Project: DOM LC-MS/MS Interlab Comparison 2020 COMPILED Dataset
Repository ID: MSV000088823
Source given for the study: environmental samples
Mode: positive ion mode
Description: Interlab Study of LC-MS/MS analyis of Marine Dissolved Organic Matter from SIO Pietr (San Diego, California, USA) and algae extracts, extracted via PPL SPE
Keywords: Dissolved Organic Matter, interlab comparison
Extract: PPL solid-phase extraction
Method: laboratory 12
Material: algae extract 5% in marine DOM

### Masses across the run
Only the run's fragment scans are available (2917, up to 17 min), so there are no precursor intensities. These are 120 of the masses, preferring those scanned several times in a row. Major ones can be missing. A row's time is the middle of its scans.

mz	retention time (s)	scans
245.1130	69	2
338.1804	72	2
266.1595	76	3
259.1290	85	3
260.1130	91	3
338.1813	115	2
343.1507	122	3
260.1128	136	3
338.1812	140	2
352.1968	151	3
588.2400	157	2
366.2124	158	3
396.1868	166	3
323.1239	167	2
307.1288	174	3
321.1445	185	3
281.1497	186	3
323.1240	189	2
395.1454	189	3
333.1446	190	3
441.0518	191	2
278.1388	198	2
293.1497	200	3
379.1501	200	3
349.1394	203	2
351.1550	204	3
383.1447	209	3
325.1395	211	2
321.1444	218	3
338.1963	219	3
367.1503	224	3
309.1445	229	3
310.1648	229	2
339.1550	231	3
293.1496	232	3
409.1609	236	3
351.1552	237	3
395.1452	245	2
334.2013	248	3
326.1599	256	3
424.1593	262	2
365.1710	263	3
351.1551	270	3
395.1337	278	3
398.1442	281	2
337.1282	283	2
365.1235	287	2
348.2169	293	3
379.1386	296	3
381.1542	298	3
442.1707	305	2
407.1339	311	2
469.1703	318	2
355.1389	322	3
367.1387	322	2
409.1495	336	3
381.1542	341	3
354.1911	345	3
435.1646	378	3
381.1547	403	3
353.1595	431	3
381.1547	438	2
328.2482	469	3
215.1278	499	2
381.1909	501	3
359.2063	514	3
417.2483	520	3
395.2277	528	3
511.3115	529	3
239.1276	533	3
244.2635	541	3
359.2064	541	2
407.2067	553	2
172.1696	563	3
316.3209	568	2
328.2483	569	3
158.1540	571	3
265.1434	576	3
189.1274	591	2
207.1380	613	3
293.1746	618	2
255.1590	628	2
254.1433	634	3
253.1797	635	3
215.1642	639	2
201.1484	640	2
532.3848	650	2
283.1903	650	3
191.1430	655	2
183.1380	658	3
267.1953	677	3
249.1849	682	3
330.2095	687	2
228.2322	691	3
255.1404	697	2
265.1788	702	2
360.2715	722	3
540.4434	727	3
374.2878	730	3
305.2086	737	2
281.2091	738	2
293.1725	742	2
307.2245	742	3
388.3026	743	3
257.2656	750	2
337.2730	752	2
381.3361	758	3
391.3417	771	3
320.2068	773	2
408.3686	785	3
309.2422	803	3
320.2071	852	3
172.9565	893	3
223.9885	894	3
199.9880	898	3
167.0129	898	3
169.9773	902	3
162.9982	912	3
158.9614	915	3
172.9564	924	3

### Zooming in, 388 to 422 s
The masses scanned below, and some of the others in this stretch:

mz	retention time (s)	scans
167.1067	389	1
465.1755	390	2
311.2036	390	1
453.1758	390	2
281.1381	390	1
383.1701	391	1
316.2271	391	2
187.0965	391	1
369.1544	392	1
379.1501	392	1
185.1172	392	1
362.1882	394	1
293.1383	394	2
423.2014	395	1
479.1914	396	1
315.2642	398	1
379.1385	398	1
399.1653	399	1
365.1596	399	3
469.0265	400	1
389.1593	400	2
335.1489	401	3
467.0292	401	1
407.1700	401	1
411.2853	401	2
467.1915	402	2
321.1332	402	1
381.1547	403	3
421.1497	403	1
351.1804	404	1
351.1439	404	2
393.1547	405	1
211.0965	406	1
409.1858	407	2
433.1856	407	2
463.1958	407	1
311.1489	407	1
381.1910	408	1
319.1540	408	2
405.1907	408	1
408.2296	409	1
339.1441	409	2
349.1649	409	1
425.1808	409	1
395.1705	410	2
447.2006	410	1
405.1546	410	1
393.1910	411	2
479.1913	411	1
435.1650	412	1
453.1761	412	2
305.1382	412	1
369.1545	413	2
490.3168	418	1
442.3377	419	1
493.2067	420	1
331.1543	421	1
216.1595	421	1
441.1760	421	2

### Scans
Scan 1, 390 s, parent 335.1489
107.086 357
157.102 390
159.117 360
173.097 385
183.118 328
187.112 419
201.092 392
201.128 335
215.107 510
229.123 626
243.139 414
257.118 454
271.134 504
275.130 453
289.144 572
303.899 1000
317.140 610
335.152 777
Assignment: Ion formula C18H23O6+; adduct and structure open.
Assigned peaks: 335.152 C18H23O6+ (precursor); 317.140 C18H21O5+; 275.130 C16H19O4+; 271.134 C17H19O3+; 257.118 C16H17O3+; 215.107 C14H15O2+; 201.128 C14H17O+; 201.092 C13H13O2+; 187.112 C13H15O+; 183.118 C14H15+; 173.097 C12H13O+; 159.117 C12H15+; 157.102 C12H13+; 107.086 C8H11+

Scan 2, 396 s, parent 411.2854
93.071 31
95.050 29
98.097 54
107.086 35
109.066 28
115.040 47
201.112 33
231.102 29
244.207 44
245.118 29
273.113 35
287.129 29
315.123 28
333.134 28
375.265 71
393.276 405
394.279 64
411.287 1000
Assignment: Ion formula probably C22H39N2O5+.

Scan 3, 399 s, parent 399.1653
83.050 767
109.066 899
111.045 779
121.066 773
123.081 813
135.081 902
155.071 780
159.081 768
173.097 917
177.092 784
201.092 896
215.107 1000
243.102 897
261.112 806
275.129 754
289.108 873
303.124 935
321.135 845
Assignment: Ion formula C19H27O9+; adduct and structure open.
Assigned peaks: 321.135 C17H21O6+; 275.129 C16H19O4+; 215.107 C14H15O2+; 201.092 C13H13O2+; 177.092 C11H13O2+; 173.097 C12H13O+; 159.081 C11H11O+; 155.071 C8H11O3+; 121.066 C8H9O+; 111.045 C6H7O2+; 109.066 C7H9O+; 83.050 C5H7O+

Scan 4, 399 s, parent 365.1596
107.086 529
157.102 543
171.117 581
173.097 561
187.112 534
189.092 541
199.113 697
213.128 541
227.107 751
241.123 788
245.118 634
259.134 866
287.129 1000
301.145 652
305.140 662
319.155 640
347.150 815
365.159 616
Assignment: C19H25O7+; most likely C19H24O7 as [M+H]+. No structure assigned.
Assigned peaks: 365.159 C19H25O7+ (precursor); 347.150 C19H23O6+; 319.155 C18H23O5+; 305.140 C17H21O5+; 287.129 C17H19O4+; 259.134 C16H19O3+; 241.123 C16H17O2+; 213.128 C15H17O+; 199.113 C14H15O+; 189.092 C12H13O2+; 187.112 C13H15O+; 173.097 C12H13O+; 171.117 C13H15+; 157.102 C12H13+; 107.086 C8H11+

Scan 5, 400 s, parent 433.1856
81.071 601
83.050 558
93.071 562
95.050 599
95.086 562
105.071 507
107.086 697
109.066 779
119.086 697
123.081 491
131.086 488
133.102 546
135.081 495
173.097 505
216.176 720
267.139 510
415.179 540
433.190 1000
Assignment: C23H29O8+; most likely C23H28O8 as [M+H]+. No structure assigned.
Assigned peaks: 433.190 C23H29O8+ (precursor); 415.179 C23H27O7+; 267.139 C18H19O2+; 173.097 C12H13O+; 131.086 C10H11+; 119.086 C9H11+; 109.066 C7H9O+; 107.086 C8H11+; 105.071 C8H9+; 95.086 C7H11+; 95.050 C6H7O+; 93.071 C7H9+; 83.050 C5H7O+; 81.071 C6H9+

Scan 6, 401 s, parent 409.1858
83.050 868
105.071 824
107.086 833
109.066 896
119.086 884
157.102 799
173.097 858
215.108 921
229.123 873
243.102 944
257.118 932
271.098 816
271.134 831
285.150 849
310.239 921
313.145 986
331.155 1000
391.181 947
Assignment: C21H29O8+; most likely C21H28O8 as [M+H]+. No structure assigned.
Assigned peaks: 285.150 C18H21O3+; 271.134 C17H19O3+; 215.108 C14H15O2+; 173.097 C12H13O+; 157.102 C12H13+; 119.086 C9H11+; 109.066 C7H9O+; 107.086 C8H11+; 105.071 C8H9+; 83.050 C5H7O+

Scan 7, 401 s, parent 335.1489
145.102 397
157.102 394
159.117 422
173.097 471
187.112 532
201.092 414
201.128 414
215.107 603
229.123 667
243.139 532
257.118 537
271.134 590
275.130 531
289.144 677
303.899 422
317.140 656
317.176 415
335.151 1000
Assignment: Ion formula C18H23O6+; adduct and structure open.
Assigned peaks: 335.151 C18H23O6+ (precursor); 317.140 C18H21O5+; 275.130 C16H19O4+; 257.118 C16H17O3+; 243.139 C16H19O2+; 215.107 C14H15O2+; 201.128 C14H17O+; 201.092 C13H13O2+; 187.112 C13H15O+; 173.097 C12H13O+; 159.117 C12H15+; 157.102 C12H13+

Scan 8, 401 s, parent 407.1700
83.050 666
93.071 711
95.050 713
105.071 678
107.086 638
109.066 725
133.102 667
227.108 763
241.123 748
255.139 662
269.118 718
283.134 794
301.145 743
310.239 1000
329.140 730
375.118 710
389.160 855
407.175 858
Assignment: C21H27O8+; most likely C21H26O8 as [M+H]+. No structure assigned.
Assigned peaks: 407.175 C21H27O8+ (precursor); 329.140 C19H21O5+; 301.145 C18H21O4+; 283.134 C18H19O3+; 269.118 C17H17O3+; 241.123 C16H17O2+; 227.108 C15H15O2+; 109.066 C7H9O+; 107.086 C8H11+; 105.071 C8H9+; 95.050 C6H7O+; 93.071 C7H9+; 83.050 C5H7O+

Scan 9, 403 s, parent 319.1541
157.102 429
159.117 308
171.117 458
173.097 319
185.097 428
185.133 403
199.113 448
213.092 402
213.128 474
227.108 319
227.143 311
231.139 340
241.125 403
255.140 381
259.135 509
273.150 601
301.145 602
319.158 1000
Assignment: Ion formula C18H23O5+; adduct and structure open.
Assigned peaks: 319.158 C18H23O5+ (precursor); 301.145 C18H21O4+; 273.150 C17H21O3+; 259.135 C16H19O3+; 255.140 C17H19O2+; 241.125 C16H17O2+; 231.139 C15H19O2+; 227.108 C15H15O2+; 213.128 C15H17O+; 213.092 C14H13O2+; 199.113 C14H15O+; 185.133 C14H17+; 185.097 C13H13O+; 173.097 C12H13O+; 171.117 C13H15+; 159.117 C12H15+; 157.102 C12H13+

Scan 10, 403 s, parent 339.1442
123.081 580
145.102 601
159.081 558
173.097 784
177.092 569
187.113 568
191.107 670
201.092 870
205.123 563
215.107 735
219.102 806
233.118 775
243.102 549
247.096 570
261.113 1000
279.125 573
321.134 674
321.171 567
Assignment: Ion formula C17H23O7+; adduct and structure open.
Assigned peaks: 279.125 C15H19O5+; 261.113 C15H17O4+; 243.102 C15H15O3+; 215.107 C14H15O2+; 205.123 C13H17O2+; 201.092 C13H13O2+; 191.107 C12H15O2+; 187.113 C13H15O+; 177.092 C11H13O2+; 173.097 C12H13O+; 159.081 C11H11O+

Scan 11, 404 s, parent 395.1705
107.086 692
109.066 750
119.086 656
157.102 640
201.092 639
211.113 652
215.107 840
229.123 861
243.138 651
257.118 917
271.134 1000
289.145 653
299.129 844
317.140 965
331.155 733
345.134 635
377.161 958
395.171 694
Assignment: C20H27O8+; most likely C20H26O8 as [M+H]+. No structure assigned.
Assigned peaks: 395.171 C20H27O8+ (precursor); 377.161 C20H25O7+; 289.145 C17H21O4+; 257.118 C16H17O3+; 215.107 C14H15O2+; 211.113 C15H15O+; 201.092 C13H13O2+; 157.102 C12H13+; 119.086 C9H11+; 109.066 C7H9O+; 107.086 C8H11+

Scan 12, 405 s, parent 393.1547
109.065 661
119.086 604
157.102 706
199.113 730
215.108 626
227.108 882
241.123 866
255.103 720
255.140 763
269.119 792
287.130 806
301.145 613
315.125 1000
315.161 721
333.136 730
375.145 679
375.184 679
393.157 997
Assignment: C20H25O8+; most likely C20H24O8 as [M+H]+. No structure assigned.
Assigned peaks: 393.157 C20H25O8+ (precursor); 333.136 C18H21O6+; 315.161 C19H23O4+; 315.125 C18H19O5+; 301.145 C18H21O4+; 287.130 C17H19O4+; 269.119 C17H17O3+; 255.140 C17H19O2+; 255.103 C16H15O3+; 227.108 C15H15O2+; 215.108 C14H15O2+; 199.113 C14H15O+; 157.102 C12H13+; 119.086 C9H11+; 109.065 C7H9O+

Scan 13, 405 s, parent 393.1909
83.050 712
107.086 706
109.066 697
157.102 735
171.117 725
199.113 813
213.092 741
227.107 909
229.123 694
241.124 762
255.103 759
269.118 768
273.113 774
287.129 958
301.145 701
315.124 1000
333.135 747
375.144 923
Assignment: C21H29O7+; most likely C21H28O7 as [M+H]+. No structure assigned.
Assigned peaks: 333.135 C18H21O6+; 301.145 C18H21O4+; 287.129 C17H19O4+; 273.113 C16H17O4+; 241.124 C16H17O2+; 229.123 C15H17O2+; 227.107 C15H15O2+; 213.092 C14H13O2+; 199.113 C14H15O+; 171.117 C13H15+; 157.102 C12H13+; 109.066 C7H9O+; 107.086 C8H11+; 83.050 C5H7O+

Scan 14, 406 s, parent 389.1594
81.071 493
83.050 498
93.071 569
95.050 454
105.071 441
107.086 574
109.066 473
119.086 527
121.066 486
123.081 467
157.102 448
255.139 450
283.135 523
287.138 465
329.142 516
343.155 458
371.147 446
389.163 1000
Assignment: C21H25O7+; most likely C21H24O7 as [M+H]+. No structure assigned.
Assigned peaks: 389.163 C21H25O7+ (precursor); 283.135 C18H19O3+; 255.139 C17H19O2+; 157.102 C12H13+; 121.066 C8H9O+; 119.086 C9H11+; 109.066 C7H9O+; 107.086 C8H11+; 105.071 C8H9+; 95.050 C6H7O+; 93.071 C7H9+; 83.050 C5H7O+; 81.071 C6H9+

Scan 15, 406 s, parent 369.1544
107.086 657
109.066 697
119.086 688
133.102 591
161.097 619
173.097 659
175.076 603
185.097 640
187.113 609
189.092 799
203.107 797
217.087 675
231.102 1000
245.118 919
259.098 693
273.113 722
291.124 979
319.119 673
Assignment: C18H25O8+; most likely C18H24O8 as [M+H]+. No structure assigned.
Assigned peaks: 273.113 C16H17O4+; 259.098 C15H15O4+; 231.102 C14H15O3+; 217.087 C13H13O3+; 203.107 C13H15O2+; 189.092 C12H13O2+; 187.113 C13H15O+; 185.097 C13H13O+; 175.076 C11H11O2+; 173.097 C12H13O+; 161.097 C11H13O+; 119.086 C9H11+; 109.066 C7H9O+; 107.086 C8H11+

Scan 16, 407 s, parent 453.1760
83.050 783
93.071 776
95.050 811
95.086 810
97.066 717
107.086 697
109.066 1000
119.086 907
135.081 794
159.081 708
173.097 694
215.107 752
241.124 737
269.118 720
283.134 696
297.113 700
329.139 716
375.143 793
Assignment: C22H29O10+; most likely C22H28O10 as [M+H]+. No structure assigned.
Assigned peaks: 269.118 C17H17O3+; 241.124 C16H17O2+; 215.107 C14H15O2+; 173.097 C12H13O+; 159.081 C11H11O+; 119.086 C9H11+; 109.066 C7H9O+; 107.086 C8H11+; 97.066 C6H9O+; 95.086 C7H11+; 95.050 C6H7O+; 93.071 C7H9+; 83.050 C5H7O+

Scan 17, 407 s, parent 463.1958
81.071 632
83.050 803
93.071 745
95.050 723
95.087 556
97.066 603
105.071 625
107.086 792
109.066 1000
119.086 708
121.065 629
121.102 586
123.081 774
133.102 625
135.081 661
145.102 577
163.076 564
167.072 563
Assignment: C24H31O9+; most likely C24H30O9 as [M+H]+. No structure assigned.
Assigned peaks: 167.072 C9H11O3+; 163.076 C10H11O2+; 121.065 C8H9O+; 119.086 C9H11+; 109.066 C7H9O+; 107.086 C8H11+; 105.071 C8H9+; 97.066 C6H9O+; 95.087 C7H11+; 95.050 C6H7O+; 93.071 C7H9+; 83.050 C5H7O+; 81.071 C6H9+

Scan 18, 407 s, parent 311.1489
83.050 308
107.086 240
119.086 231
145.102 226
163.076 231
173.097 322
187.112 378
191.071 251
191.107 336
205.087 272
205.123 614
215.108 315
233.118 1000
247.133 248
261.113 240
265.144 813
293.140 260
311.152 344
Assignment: C16H23O6+; most likely C16H22O6 as [M+H]+. No structure assigned.
Assigned peaks: 311.152 C16H23O6+ (precursor); 293.140 C16H21O5+; 233.118 C14H17O3+; 215.108 C14H15O2+; 205.123 C13H17O2+; 205.087 C12H13O3+; 191.107 C12H15O2+; 191.071 C11H11O3+; 187.112 C13H15O+; 173.097 C12H13O+; 163.076 C10H11O2+; 119.086 C9H11+; 107.086 C8H11+; 83.050 C5H7O+

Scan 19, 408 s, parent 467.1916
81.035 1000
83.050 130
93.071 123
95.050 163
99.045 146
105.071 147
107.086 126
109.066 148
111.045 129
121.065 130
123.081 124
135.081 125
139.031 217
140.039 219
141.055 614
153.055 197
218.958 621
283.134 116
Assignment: C23H31O10+; most likely C23H30O10 as [M+H]+. No structure assigned.
Assigned peaks: 283.134 C18H19O3+; 153.055 C8H9O3+; 141.055 C7H9O3+; 121.065 C8H9O+; 111.045 C6H7O2+; 109.066 C7H9O+; 107.086 C8H11+; 105.071 C8H9+; 99.045 C5H7O2+; 95.050 C6H7O+; 93.071 C7H9+; 83.050 C5H7O+; 81.035 C5H5O+

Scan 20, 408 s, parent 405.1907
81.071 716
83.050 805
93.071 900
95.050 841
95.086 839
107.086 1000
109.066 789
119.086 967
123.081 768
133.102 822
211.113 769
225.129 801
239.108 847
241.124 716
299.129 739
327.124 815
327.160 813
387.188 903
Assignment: C22H29O7+; most likely C22H28O7 as [M+H]+. No structure assigned.
Assigned peaks: 241.124 C16H17O2+; 239.108 C16H15O2+; 225.129 C16H17O+; 211.113 C15H15O+; 119.086 C9H11+; 109.066 C7H9O+; 107.086 C8H11+; 95.086 C7H11+; 95.050 C6H7O+; 93.071 C7H9+; 83.050 C5H7O+; 81.071 C6H9+

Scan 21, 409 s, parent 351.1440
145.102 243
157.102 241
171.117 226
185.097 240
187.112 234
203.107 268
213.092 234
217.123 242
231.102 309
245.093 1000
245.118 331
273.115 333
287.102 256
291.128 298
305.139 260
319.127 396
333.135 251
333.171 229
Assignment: C18H23O7+; most likely C18H22O7 as [M+H]+. No structure assigned.
Assigned peaks: 333.135 C18H21O6+; 273.115 C16H17O4+; 245.118 C15H17O3+; 231.102 C14H15O3+; 217.123 C14H17O2+; 213.092 C14H13O2+; 203.107 C13H15O2+; 187.112 C13H15O+; 185.097 C13H13O+; 171.117 C13H15+; 157.102 C12H13+

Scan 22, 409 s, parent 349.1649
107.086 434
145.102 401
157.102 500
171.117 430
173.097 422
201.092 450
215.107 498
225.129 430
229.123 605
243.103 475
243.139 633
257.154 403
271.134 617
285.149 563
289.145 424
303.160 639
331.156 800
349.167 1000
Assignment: Ion formula C19H25O6+; adduct and structure open.
Assigned peaks: 349.167 C19H25O6+ (precursor); 331.156 C19H23O5+; 289.145 C17H21O4+; 271.134 C17H19O3+; 243.139 C16H19O2+; 243.103 C15H15O3+; 225.129 C16H17O+; 215.107 C14H15O2+; 201.092 C13H13O2+; 173.097 C12H13O+; 157.102 C12H13+; 107.086 C8H11+

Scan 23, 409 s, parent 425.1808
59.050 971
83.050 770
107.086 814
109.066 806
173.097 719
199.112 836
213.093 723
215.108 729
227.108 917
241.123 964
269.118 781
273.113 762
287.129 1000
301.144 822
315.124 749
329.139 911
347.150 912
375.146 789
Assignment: Ion formula C21H29O9+; adduct and structure open.
Assigned peaks: 375.146 C20H23O7+; 347.150 C19H23O6+; 287.129 C17H19O4+; 273.113 C16H17O4+; 241.123 C16H17O2+; 227.108 C15H15O2+; 215.108 C14H15O2+; 213.093 C14H13O2+; 199.112 C14H15O+; 173.097 C12H13O+; 109.066 C7H9O+; 107.086 C8H11+; 83.050 C5H7O+; 59.050 C3H7O+

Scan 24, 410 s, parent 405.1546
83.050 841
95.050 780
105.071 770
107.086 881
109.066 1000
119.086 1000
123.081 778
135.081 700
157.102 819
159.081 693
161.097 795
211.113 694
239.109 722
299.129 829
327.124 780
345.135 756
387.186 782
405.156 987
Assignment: Ion formula probably C21H25O8+.
Assigned peaks: 405.156 C21H25O8+ (precursor); 345.135 C19H21O6+; 327.124 C19H19O5+; 239.109 C16H15O2+; 211.113 C15H15O+; 161.097 C11H13O+; 159.081 C11H11O+; 157.102 C12H13+; 119.086 C9H11+; 109.066 C7H9O+; 107.086 C8H11+; 105.071 C8H9+; 95.050 C6H7O+; 83.050 C5H7O+

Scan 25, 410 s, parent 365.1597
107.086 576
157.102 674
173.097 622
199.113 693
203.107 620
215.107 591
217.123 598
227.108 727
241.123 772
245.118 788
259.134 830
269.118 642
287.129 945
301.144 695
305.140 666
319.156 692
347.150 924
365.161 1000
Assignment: C19H25O7+; most likely C19H24O7 as [M+H]+. No structure assigned.
Assigned peaks: 365.161 C19H25O7+ (precursor); 347.150 C19H23O6+; 319.156 C18H23O5+; 305.140 C17H21O5+; 287.129 C17H19O4+; 269.118 C17H17O3+; 259.134 C16H19O3+; 227.108 C15H15O2+; 217.123 C14H17O2+; 215.107 C14H15O2+; 203.107 C13H15O2+; 199.113 C14H15O+; 173.097 C12H13O+; 157.102 C12H13+; 107.086 C8H11+

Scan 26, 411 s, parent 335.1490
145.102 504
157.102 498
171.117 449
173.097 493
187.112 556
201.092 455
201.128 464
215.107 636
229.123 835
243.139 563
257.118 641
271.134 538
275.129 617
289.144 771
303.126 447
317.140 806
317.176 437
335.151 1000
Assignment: Ion formula C18H23O6+; adduct and structure open.
Assigned peaks: 335.151 C18H23O6+ (precursor); 275.129 C16H19O4+; 271.134 C17H19O3+; 257.118 C16H17O3+; 229.123 C15H17O2+; 215.107 C14H15O2+; 201.128 C14H17O+; 201.092 C13H13O2+; 187.112 C13H15O+; 173.097 C12H13O+; 171.117 C13H15+; 157.102 C12H13+

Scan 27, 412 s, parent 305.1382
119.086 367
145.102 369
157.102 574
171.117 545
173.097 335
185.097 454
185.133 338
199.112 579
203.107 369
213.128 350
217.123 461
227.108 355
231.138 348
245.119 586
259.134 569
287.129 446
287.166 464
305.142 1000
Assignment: Ion formula C17H21O5+; adduct and structure open.
Assigned peaks: 305.142 C17H21O5+ (precursor); 287.129 C17H19O4+; 259.134 C16H19O3+; 245.119 C15H17O3+; 227.108 C15H15O2+; 217.123 C14H17O2+; 213.128 C15H17O+; 199.112 C14H15O+; 185.133 C14H17+; 185.097 C13H13O+; 173.097 C12H13O+; 171.117 C13H15+; 157.102 C12H13+; 119.086 C9H11+

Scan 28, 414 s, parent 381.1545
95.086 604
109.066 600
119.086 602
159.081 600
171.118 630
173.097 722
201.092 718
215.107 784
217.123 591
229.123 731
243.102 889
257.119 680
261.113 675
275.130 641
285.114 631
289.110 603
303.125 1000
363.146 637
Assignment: C19H25O8+; most likely C19H24O8 as [M+H]+. No structure assigned.
Assigned peaks: 363.146 C19H23O7+; 303.125 C17H19O5+; 289.110 C16H17O5+; 285.114 C17H17O4+; 275.130 C16H19O4+; 257.119 C16H17O3+; 243.102 C15H15O3+; 229.123 C15H17O2+; 217.123 C14H17O2+; 215.107 C14H15O2+; 201.092 C13H13O2+; 173.097 C12H13O+; 171.118 C13H15+; 159.081 C11H11O+; 119.086 C9H11+; 109.066 C7H9O+; 95.086 C7H11+

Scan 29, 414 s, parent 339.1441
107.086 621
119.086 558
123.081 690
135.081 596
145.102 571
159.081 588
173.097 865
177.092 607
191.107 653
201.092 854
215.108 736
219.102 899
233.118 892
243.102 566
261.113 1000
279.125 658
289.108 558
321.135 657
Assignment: Ion formula C17H23O7+; adduct and structure open.
Assigned peaks: 321.135 C17H21O6+; 289.108 C16H17O5+; 279.125 C15H19O5+; 261.113 C15H17O4+; 215.108 C14H15O2+; 201.092 C13H13O2+; 191.107 C12H15O2+; 177.092 C11H13O2+; 173.097 C12H13O+; 159.081 C11H11O+; 119.086 C9H11+; 107.086 C8H11+

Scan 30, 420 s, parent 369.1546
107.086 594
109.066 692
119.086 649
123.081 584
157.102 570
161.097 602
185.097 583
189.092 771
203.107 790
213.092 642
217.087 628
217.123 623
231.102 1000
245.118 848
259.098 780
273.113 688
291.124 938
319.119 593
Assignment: C18H25O8+; most likely C18H24O8 as [M+H]+. No structure assigned.
Assigned peaks: 291.124 C16H19O5+; 273.113 C16H17O4+; 259.098 C15H15O4+; 231.102 C14H15O3+; 217.123 C14H17O2+; 217.087 C13H13O3+; 203.107 C13H15O2+; 189.092 C12H13O2+; 185.097 C13H13O+; 161.097 C11H13O+; 157.102 C12H13+; 119.086 C9H11+; 109.066 C7H9O+; 107.086 C8H11+

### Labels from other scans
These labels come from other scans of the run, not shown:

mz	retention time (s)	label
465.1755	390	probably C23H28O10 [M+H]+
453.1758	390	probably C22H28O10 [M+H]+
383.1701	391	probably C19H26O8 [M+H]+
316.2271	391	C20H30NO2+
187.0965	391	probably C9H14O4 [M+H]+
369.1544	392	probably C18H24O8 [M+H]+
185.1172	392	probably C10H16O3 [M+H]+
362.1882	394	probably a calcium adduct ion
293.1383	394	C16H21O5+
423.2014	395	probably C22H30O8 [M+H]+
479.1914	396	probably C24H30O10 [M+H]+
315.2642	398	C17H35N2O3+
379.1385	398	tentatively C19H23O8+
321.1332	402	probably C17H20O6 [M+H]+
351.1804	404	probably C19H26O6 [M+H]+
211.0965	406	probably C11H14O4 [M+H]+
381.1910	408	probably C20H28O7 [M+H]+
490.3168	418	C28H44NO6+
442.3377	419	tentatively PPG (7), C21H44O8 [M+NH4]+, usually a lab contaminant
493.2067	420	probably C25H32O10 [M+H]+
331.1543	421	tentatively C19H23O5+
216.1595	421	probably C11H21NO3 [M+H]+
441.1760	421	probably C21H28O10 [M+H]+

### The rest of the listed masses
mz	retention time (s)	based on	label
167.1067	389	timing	probably [M+H-H2O]+ of the molecule that gives 185.1172 (C10H16O3)
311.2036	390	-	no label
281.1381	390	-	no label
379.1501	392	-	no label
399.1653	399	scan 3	C19H27O9+
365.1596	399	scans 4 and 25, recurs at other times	probably C19H24O7 [M+H]+ (perhaps background, or a peak's tail)
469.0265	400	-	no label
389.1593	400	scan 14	probably C21H24O7 [M+H]+
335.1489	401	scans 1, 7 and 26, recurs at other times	C18H23O6+ (perhaps background, or a peak's tail)
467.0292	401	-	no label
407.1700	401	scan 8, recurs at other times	probably C21H26O8 [M+H]+ (perhaps background, or a peak's tail)
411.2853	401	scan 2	tentatively C22H39N2O5+
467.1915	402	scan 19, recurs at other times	probably C23H30O10 [M+H]+ (perhaps background, or a peak's tail)
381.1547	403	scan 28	probably C19H24O8 [M+H]+
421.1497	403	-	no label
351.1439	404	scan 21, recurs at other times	probably C18H22O7 [M+H]+ (perhaps background, or a peak's tail)
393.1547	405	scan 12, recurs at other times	probably C20H24O8 [M+H]+ (perhaps background, or a peak's tail)
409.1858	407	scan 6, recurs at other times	probably C21H28O8 [M+H]+ (perhaps background, or a peak's tail)
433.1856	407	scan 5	probably C23H28O8 [M+H]+
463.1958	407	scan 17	probably C24H30O9 [M+H]+
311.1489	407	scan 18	probably C16H22O6 [M+H]+
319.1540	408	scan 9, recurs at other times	C18H23O5+ (perhaps background, or a peak's tail)
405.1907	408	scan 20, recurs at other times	probably C22H28O7 [M+H]+ (perhaps background, or a peak's tail)
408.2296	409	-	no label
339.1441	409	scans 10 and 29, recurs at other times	C17H23O7+ (perhaps background, or a peak's tail)
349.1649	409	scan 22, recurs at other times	C19H25O6+ (perhaps background, or a peak's tail)
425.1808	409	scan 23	C21H29O9+
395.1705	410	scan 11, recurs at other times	probably C20H26O8 [M+H]+ (perhaps background, or a peak's tail)
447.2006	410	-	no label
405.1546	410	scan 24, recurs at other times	tentatively C21H25O8+ (perhaps background, or a peak's tail)
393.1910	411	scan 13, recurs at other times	probably C21H28O7 [M+H]+ (perhaps background, or a peak's tail)
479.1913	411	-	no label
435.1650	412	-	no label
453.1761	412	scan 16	probably C22H28O10 [M+H]+
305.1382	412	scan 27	C17H21O5+
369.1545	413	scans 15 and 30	probably C18H24O8 [M+H]+

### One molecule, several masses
- At 392 s, 2 masses probably come from one molecule, C10H16O3: 185.1172 [M+H]+ and 167.1067 [M+H-H2O]+.